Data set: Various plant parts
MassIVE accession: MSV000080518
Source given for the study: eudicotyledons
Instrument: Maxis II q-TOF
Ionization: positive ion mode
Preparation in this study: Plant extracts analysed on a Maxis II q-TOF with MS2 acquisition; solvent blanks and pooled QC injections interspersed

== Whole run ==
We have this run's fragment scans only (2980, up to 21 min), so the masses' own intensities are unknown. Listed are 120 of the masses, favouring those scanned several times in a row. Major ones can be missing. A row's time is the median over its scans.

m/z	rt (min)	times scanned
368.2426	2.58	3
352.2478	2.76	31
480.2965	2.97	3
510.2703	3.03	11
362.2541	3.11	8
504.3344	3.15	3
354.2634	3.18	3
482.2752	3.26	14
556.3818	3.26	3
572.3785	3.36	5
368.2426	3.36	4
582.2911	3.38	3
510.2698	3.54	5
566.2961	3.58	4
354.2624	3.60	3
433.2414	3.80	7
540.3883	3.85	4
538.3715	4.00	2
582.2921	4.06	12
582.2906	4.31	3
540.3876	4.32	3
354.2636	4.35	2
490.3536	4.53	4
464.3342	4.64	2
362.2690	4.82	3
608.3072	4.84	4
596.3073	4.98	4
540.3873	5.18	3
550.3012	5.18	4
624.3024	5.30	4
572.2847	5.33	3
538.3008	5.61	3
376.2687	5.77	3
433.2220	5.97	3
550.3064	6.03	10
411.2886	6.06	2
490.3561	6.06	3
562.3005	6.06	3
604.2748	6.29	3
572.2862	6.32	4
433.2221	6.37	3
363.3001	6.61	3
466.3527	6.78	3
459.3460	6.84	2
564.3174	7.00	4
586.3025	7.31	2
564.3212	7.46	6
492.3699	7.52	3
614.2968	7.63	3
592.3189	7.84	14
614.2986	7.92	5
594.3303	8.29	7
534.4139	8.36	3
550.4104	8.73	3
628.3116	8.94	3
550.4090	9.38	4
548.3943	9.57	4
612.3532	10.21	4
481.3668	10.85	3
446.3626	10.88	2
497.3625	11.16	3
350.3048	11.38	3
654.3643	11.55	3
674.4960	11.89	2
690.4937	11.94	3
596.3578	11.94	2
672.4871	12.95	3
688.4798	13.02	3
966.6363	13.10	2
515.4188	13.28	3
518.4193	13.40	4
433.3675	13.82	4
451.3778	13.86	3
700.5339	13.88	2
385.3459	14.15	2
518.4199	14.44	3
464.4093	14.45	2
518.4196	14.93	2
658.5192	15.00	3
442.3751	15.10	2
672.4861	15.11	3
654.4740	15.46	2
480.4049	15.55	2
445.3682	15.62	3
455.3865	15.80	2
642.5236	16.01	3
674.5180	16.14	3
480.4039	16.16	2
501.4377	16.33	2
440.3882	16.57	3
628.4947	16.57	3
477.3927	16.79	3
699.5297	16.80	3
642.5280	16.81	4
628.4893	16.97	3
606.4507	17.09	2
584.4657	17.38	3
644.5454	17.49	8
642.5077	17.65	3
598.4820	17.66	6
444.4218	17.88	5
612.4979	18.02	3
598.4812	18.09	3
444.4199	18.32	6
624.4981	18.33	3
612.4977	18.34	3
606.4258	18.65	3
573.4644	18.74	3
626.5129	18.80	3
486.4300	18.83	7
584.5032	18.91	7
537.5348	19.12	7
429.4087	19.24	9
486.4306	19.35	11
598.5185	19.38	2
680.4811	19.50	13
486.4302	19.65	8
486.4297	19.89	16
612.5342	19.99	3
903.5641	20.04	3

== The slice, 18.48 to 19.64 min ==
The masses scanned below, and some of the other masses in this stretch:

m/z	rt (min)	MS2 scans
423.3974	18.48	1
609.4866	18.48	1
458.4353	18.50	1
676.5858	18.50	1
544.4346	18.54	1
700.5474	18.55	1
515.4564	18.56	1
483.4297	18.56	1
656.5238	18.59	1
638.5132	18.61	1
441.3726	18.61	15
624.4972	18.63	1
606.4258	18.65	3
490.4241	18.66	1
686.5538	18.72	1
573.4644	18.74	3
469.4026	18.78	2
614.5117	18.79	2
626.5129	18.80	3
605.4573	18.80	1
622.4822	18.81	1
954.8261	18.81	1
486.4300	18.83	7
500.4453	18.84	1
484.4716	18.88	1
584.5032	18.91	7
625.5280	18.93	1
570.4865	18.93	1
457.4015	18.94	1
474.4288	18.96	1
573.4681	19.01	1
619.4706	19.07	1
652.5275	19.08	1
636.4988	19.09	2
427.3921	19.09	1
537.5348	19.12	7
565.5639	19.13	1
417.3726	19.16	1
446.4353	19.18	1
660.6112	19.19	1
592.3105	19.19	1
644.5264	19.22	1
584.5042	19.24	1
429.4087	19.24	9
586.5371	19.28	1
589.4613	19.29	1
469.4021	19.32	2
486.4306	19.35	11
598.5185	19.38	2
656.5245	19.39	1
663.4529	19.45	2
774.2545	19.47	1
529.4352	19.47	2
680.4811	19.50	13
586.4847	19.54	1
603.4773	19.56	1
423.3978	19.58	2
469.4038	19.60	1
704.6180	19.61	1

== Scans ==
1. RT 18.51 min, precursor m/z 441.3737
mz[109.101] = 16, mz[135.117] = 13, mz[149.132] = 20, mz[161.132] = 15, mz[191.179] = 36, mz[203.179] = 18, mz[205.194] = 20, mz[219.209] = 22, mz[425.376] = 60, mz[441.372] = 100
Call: Composition C30H49O2+; not identified further. (p = 1.00).
Peaks:
  441.372 C30H49O2+ precursor
  219.209 C16H27+
  205.194 C15H25+
  109.101 C8H13+

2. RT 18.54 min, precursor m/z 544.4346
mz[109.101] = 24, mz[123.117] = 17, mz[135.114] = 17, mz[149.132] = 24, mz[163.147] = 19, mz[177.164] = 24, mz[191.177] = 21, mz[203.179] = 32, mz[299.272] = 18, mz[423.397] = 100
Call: C34H58NO4+; most likely C34H54O4 as [M+NH4]+. No structure assigned. (p = 0.84).
Peaks:
  423.397 C31H51+ loss of C3H7NO4
  299.272 C22H35+
  177.164 C13H21+
  109.101 C8H13+

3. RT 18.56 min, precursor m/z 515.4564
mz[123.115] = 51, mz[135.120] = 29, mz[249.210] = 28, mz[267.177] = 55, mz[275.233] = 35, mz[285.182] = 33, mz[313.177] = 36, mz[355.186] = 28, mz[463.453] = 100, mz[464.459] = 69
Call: Composition C33H59N2O2+; not identified further. Another ion of the same compound would help confirm this. Some main peaks are unassigned, so the spectrum may be mixed.

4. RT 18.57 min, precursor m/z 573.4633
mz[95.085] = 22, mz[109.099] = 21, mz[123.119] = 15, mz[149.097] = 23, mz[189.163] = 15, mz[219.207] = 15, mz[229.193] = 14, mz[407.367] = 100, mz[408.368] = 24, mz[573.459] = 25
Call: Composition C40H61O2+; not identified further. (p = 0.91).
Peaks:
  573.459 C40H61O2+ precursor
  407.367 C30H47+ loss of C10H14O2
  229.193 C17H25+
  149.097 C10H13O+
  109.099 C8H13+
  95.085 C7H11+

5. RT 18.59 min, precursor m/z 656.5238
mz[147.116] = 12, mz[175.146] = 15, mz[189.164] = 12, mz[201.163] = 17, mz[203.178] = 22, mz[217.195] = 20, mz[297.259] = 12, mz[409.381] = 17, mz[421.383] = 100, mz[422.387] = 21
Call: Ion formula probably C41H70NO5+. (p = 0.57).
Peaks:
  421.383 C31H49+
  409.381 C30H49+
  297.259 C22H33+
  217.195 C16H25+
  201.163 C15H21+
  175.146 C13H19+
  147.116 C11H15+
Ranked candidates:
  0.19 C=C(CO)C1CCC2(C(=O)NCCCCCCCCCCC(=O)O)CCC3(C)C(CCC4C5(C)CCC(O)C(C)(C)C5CCC43C)C12 as [M+H]+
  0.12 C=C(C)C1CCC2(C(=O)NCCCCCCCCCCC(=O)O)CCC3(C)C(CCC4C5(C)CC(O)C(O)C(C)(C)C5CCC43C)C12 as [M+H]+
  0.03 C=C(C)C1CCC2(CCCC(C)=O)CCC3(C)C(CCC4C5(C)CCC(OC(=O)CC(C)(C)CC(=O)O)C(C)(C)C5CCC43C)C12 as [M+NH4]+
  0.66 not listed

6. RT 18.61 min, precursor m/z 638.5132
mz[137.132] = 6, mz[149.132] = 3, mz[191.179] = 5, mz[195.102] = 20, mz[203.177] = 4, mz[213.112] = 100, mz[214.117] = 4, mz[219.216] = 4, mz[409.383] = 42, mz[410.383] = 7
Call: C41H68NO4+; most likely C41H64O4 as [M+NH4]+. No structure assigned. (p = 0.94). Class: Prenol lipids.
Peaks:
  409.383 C30H49+
  213.112 C11H17O4+
  195.102 C11H15O3+
  137.132 C10H17+

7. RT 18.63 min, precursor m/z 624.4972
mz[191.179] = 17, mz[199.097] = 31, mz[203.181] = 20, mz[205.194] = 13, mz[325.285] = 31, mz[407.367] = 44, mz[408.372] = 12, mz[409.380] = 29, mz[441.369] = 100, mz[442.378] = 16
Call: C40H66NO4+; most likely C40H62O4 as [M+NH4]+. No structure assigned. (p = 0.95).
Peaks:
  441.369 C30H49O2+ loss of C10H17NO2
  409.380 C30H49+
  407.367 C30H47+
  325.285 C24H37+
  205.194 C15H25+
  199.097 C10H15O4+

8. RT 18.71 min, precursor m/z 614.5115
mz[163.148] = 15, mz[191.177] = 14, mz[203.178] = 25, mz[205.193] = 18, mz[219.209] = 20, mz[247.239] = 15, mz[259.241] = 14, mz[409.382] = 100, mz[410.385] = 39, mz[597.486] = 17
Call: C39H68NO4+; most likely C39H64O4 as [M+NH4]+. No structure assigned. (p = 0.94).
Peaks:
  597.486 C39H65O4+ loss of NH3
  409.382 C30H49+
  259.241 C19H31+
  247.239 C18H31+
  219.209 C16H27+
  205.193 C15H25+

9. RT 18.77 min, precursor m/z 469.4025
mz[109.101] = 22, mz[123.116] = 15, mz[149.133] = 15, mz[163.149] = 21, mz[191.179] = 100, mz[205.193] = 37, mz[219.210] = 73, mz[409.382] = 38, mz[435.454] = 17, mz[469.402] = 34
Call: Composition C32H53O2+; not identified further. (p = 0.99).
Peaks:
  469.402 C32H53O2+ precursor
  409.382 C30H49+ loss of C2H4O2
  219.210 C16H27+
  205.193 C15H25+
  109.101 C8H13+

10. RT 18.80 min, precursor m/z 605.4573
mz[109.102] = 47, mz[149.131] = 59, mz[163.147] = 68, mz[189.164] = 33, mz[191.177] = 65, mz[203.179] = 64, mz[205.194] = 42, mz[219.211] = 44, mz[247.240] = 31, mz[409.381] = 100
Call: Ion formula probably C40H61O4+. (p = 0.76).
Peaks:
  409.381 C30H49+ loss of C10H12O4
  247.240 C18H31+
  219.211 C16H27+
  205.194 C15H25+
  109.102 C8H13+

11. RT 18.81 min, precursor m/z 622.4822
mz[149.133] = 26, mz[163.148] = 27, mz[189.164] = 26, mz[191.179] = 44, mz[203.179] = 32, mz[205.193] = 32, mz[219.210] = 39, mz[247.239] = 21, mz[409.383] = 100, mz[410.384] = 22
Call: Ion formula probably C40H64NO4+. (p = 0.65).
Peaks:
  409.383 C30H49+
  247.239 C18H31+
  219.210 C16H27+
  205.193 C15H25+

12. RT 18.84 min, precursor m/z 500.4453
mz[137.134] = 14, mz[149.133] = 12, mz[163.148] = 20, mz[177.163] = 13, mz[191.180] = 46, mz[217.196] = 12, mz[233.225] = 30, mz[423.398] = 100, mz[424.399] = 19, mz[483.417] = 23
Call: C33H58NO2+; most likely C33H54O2 as [M+NH4]+. No structure assigned. (p = 0.92).
Peaks:
  483.417 C33H55O2+ loss of NH3
  423.398 C31H51+ loss of C2H7NO2
  233.225 C17H29+
  217.196 C16H25+
  177.163 C13H21+
  137.134 C10H17+

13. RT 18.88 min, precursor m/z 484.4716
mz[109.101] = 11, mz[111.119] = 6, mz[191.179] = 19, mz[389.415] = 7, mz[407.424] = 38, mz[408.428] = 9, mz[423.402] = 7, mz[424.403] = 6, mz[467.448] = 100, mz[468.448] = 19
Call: C30H62NO3+; most likely C30H58O3 as [M+NH4]+. No structure assigned. (p = 0.94).
Peaks:
  467.448 C30H59O3+ loss of NH3
  407.424 C28H55O+ loss of C2H7NO2
  389.415 C28H53+
  109.101 C8H13+
Ranked candidates for C30H58O3 [M+NH4]+:
  0.10 11-oxooctacosyl acetate, CCCCCCCCCCCCCCCCCC(=O)CCCCCCCCCCOC(C)=O
  0.90 not listed

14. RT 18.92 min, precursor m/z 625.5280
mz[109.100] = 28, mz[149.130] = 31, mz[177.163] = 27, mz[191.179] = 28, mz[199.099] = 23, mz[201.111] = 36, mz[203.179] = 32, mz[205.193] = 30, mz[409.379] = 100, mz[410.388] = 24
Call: Ion formula probably C40H69N2O3+. Another ion of the same compound would help confirm this. (p = 0.86).
Peaks:
  205.193 C15H25+
  177.163 C13H21+
  109.100 C8H13+

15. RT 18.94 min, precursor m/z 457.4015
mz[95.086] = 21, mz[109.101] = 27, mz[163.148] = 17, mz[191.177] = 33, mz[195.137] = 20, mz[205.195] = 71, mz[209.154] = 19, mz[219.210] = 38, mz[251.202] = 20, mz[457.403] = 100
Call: Composition C31H53O2+; not identified further. Another ion of the same compound would help confirm this. (p = 0.92).
Peaks:
  457.403 C31H53O2+ precursor
  251.202 C16H27O2+
  219.210 C16H27+
  209.154 C13H21O2+
  205.195 C15H25+
  195.137 C12H19O2+
  109.101 C8H13+
  95.086 C7H11+

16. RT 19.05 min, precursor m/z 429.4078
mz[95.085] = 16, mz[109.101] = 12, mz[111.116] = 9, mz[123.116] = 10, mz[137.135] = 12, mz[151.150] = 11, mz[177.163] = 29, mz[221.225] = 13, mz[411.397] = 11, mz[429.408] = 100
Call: C30H53O+; most likely C30H52O as [M+H]+. No structure assigned. (p = 0.82).
Peaks:
  429.408 C30H53O+ precursor
  411.397 C30H51+ loss of H2O
  221.225 C16H29+
  177.163 C13H21+
  111.116 C8H15+
  109.101 C8H13+
  95.085 C7H11+
Ranked candidates for C30H52O [M+H]+:
  0.08 Cycloartanol, CC(C)CCCC(C)C1CCC2(C)C3CCC4C(C)(C)C(O)CCC45CC35CCC12C
  0.04 CC(C)C(C)CCC(C)C1CCC2(C)C3=CCC4C(C)C(O)CCC4(C)C3CCC12C
  0.03 CC(C)CCCC(C)C1CCC2(C)C3CCC4C(C)(CCC(O)C4(C)C)C3=CCC12C
  0.85 not listed

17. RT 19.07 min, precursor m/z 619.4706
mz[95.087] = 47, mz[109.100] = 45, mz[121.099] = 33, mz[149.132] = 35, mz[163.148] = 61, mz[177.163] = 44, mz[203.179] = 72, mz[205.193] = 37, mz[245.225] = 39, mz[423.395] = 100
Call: C39H64NaO4+; most likely C39H64O4 as [M+Na]+. No structure assigned. Another ion of the same compound would help confirm this. (p = 0.82).
Peaks:
  95.087 C7H11+

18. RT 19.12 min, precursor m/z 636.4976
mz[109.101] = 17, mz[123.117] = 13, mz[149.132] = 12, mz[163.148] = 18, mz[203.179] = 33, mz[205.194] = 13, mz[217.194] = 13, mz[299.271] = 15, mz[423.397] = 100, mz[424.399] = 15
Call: C41H66NO4+; most likely C41H62O4 as [M+NH4]+. No structure assigned. (p = 0.94).
Peaks:
  423.397 C31H51+
  299.271 C22H35+
  217.194 C16H25+
  205.194 C15H25+
  109.101 C8H13+

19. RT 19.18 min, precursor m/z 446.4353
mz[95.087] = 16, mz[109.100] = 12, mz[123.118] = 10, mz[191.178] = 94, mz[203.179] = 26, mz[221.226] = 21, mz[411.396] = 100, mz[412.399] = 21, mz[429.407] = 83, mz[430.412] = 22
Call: Appears at about the same time as scan 16, and the two masses fit one molecule, C30H52O, as [M+H]+ there and [M+NH4]+ here. The ion is then C30H56NO+.
Peaks:
  429.407 C30H53O+ loss of NH3
  411.396 C30H51+ loss of H2O + NH3
  221.226 C16H29+
  109.100 C8H13+
  95.087 C7H11+

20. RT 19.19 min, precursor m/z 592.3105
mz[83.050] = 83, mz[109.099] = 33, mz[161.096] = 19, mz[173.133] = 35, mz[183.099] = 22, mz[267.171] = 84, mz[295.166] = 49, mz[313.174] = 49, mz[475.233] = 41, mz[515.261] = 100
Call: Ion formula probably C31H46NO10+. (p = 0.57).
Peaks:
  515.261 C29H39O8+ loss of C2H7NO2
  475.233 C26H35O8+ loss of C5H11NO2
  295.166 C20H23O2+
  173.133 C13H17+
  161.096 C11H13O+
  83.050 C5H7O+

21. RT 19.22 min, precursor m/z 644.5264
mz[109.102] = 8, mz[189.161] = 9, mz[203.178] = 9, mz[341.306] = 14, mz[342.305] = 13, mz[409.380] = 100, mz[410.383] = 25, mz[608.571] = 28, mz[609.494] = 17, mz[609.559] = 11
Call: Ion formula probably C40H70NO5+. (p = 0.58).
Peaks:
  609.494 C40H65O4+ loss of H2O + NH3
  409.380 C30H49+
  341.306 C21H41O3+
  109.102 C8H13+

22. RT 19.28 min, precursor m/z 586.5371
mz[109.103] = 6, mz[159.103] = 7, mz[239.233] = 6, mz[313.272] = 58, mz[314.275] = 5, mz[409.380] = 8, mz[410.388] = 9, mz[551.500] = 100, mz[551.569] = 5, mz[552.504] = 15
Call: Fragments are those of a diacylglycerol. Mass fits DG 16:0_16:0, C35H68O5, as [M+NH4]+.
Peaks:
  551.500 C35H67O4+ loss of H2O + NH3
  313.272 C19H37O3+
  159.103 C8H15O3+
  109.103 C8H13+

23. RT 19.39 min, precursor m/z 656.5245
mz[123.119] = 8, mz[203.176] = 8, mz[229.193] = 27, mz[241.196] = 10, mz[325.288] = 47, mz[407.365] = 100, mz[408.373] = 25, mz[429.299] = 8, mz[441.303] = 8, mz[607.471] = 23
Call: Ion formula probably C41H70NO5+. (p = 0.81).
Peaks:
  607.471 C40H63O4+
  441.303 C28H41O4+
  429.299 C27H41O4+
  407.365 C30H47+
  325.288 C24H37+
  241.196 C18H25+
  229.193 C17H25+
Ranked candidates:
  0.14 C=C(CO)C1CCC2(C(=O)NCCCCCCCCCCC(=O)O)CCC3(C)C(CCC4C5(C)CCC(O)C(C)(C)C5CCC43C)C12 as [M+H]+
  0.06 C=C(C)C1CCC2(C(=O)NCCCCCCCCCCC(=O)O)CCC3(C)C(CCC4C5(C)CC(O)C(O)C(C)(C)C5CCC43C)C12 as [M+H]+
  0.03 C=C(C)C1CCC2(CCCC(C)=O)CCC3(C)C(CCC4C5(C)CCC(OC(=O)CC(C)(C)CC(=O)O)C(C)(C)C5CCC43C)C12 as [M+NH4]+
  0.77 not listed

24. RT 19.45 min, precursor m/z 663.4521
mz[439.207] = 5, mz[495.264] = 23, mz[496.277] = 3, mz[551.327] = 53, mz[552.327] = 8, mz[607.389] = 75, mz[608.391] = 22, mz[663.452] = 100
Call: [M+H]+, C42H63O4P, CC(C)(C)c1ccc(OP(=O)(Oc2ccc(C(C)(C)C)cc2C(C)(C)C)Oc2ccc(C(C)(C)C)cc2C(C)(C)C)c(C(C)(C)C)c1, Tris(2,4-di-tert-butylphenyl)phosphate [level 2].
Peaks:
  663.452 C42H64O4P+ precursor
  607.389 C38H56O4P+ loss of C4H8
  551.327 C34H48O4P+ loss of C8H16
  495.264 C30H40O4P+ loss of C12H24
  439.207 C26H32O4P+

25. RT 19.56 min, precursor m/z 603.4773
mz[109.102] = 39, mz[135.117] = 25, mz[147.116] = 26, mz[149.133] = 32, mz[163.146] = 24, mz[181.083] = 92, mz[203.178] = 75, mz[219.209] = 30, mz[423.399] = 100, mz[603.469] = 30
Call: Low-mass fragments fit 109.102 C8H13+.

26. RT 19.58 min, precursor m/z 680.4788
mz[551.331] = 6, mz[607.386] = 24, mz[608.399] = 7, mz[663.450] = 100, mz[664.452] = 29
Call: Elutes with scan 24, and the two masses fit one molecule, C42H63O4P, as [M+H]+ there and [M+NH4]+ here. [M+NH4]+ of C42H63O4P, probably Tris(2,4-di-tert-butylphenyl)phosphate, CC(C)(C)c1ccc(OP(=O)(Oc2ccc(C(C)(C)C)cc2C(C)(C)C)Oc2ccc(C(C)(C)C)cc2C(C)(C)C)c(C(C)(C)C)c1. A better scan would help confirm this. (p = 0.71).
Peaks:
  663.450 C42H64O4P+ loss of NH3
  607.386 C38H56O4P+ loss of C4H11N
  551.331 C34H48O4P+ loss of C8H19N
Ranked candidates for C42H63O4P [M+NH4]+:
  0.71 Tris(2,4-di-tert-butylphenyl)phosphate, CC(C)(C)c1ccc(OP(=O)(Oc2ccc(C(C)(C)C)cc2C(C)(C)C)Oc2ccc(C(C)(C)C)cc2C(C)(C)C)c(C(C)(C)C)c1
  0.29 not listed

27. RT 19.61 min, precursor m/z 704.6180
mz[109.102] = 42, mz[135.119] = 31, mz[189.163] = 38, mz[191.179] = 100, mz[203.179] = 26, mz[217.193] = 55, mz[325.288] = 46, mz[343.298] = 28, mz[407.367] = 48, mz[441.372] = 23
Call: C44H82NO5+; most likely C44H78O5 as [M+NH4]+. No structure assigned. (p = 0.94).
Peaks:
  343.298 C24H39O+
  325.288 C24H37+
  217.193 C16H25+
  109.102 C8H13+

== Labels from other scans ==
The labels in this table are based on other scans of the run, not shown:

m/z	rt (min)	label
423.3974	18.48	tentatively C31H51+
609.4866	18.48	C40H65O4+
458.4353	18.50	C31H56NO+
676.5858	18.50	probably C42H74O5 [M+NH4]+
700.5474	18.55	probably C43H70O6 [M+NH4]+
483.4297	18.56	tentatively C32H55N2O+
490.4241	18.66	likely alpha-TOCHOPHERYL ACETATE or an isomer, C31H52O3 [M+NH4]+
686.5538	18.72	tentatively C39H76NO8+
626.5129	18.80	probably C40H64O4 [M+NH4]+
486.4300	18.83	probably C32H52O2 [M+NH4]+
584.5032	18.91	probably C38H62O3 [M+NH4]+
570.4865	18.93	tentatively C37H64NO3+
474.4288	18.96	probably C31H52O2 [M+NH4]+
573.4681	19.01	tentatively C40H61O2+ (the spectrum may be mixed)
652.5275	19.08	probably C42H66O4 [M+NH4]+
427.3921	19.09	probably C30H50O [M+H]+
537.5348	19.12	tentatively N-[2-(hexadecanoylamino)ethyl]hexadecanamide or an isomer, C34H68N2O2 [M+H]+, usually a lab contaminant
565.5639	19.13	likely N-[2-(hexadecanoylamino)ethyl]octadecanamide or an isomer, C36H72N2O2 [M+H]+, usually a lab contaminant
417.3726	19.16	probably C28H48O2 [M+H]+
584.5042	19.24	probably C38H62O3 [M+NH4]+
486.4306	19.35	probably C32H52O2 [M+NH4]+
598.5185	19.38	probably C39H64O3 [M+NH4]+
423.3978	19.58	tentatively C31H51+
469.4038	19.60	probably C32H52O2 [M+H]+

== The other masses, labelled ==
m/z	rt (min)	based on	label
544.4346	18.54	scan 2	probably C34H54O4 [M+NH4]+
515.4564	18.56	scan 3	probably C33H59N2O2+ (the spectrum may be mixed)
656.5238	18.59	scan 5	tentatively C41H70NO5+
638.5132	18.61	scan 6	probably C41H64O4 [M+NH4]+
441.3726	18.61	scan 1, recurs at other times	C30H49O2+ (perhaps background, or a peak's tail)
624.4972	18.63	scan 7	probably C40H62O4 [M+NH4]+
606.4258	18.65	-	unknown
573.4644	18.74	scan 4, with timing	probably [M+H-2H2O]+ of the molecule that gives 626.5129 (C40H64O4)
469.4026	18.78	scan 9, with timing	probably [M+H]+ of the molecule that gives 486.4300 (C32H52O2)
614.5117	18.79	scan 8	probably C39H64O4 [M+NH4]+
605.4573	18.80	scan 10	tentatively C40H61O4+
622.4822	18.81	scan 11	tentatively C40H64NO4+
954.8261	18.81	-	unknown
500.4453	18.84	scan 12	probably C33H54O2 [M+NH4]+
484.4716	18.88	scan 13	probably C30H58O3 [M+NH4]+
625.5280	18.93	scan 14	tentatively C40H69N2O3+
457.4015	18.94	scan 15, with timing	probably [M+H]+ of the molecule that gives 474.4288 (C31H52O2)
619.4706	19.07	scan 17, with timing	probably C39H64O4 [M+Na]+, though it may just be [M+H]+ of the molecule that gives 636.4988 (C41H62O4)
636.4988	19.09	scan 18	probably C41H62O4 [M+NH4]+
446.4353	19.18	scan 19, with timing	probably [M+NH4]+ of the molecule that gives 429.4087 (C30H52O)
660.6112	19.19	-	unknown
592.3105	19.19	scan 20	tentatively C31H46NO10+
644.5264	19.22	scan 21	tentatively C40H70NO5+
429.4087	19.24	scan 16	probably C30H52O [M+H]+
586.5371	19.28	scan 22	DG 16:0_16:0, C35H68O5 [M+NH4]+
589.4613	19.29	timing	probably [M+Na]+ of the molecule that gives 584.5042 (C38H62O3)
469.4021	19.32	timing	probably [M+H]+ of the molecule that gives 486.4306 (C32H52O2)
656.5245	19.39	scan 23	tentatively C41H70NO5+
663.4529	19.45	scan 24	putatively Tris(2,4-di-tert-butylphenyl)phosphate, C42H63O4P [M+H]+, usually a lab contaminant
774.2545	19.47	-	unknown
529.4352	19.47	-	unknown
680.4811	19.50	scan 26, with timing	probably [M+NH4]+ of the molecule that gives 663.4529 (putatively Tris(2,4-di-tert-butylphenyl)phosphate), usually a lab contaminant
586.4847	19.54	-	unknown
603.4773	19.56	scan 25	unknown
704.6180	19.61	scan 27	probably C44H78O5 [M+NH4]+

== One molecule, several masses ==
- At 18.80 min, 2 masses probably come from one molecule, C40H64O4: 626.5129 [M+NH4]+ and 573.4644 [M+H-2H2O]+.
- At 18.83 min, 2 masses probably come from one molecule, C32H52O2: 486.4300 [M+NH4]+ and 469.4026 [M+H]+.
- At 18.96 min, 2 masses probably come from one molecule, C31H52O2: 474.4288 [M+NH4]+ and 457.4015 [M+H]+.
- At 19.24 min, 2 masses probably come from one molecule, C38H62O3: 584.5042 [M+NH4]+ and 589.4613 [M+Na]+.
- At 19.24 min, 2 masses probably come from one molecule, C30H52O: 429.4087 [M+H]+ and 446.4353 [M+NH4]+.
- At 19.35 min, 2 masses probably come from one molecule, C32H52O2: 486.4306 [M+NH4]+ and 469.4021 [M+H]+.
- At 19.45 min, 2 masses probably come from one molecule, putatively Tris(2,4-di-tert-butylphenyl)phosphate (C42H63O4P), usually a lab contaminant: 663.4529 [M+H]+ and 680.4811 [M+NH4]+.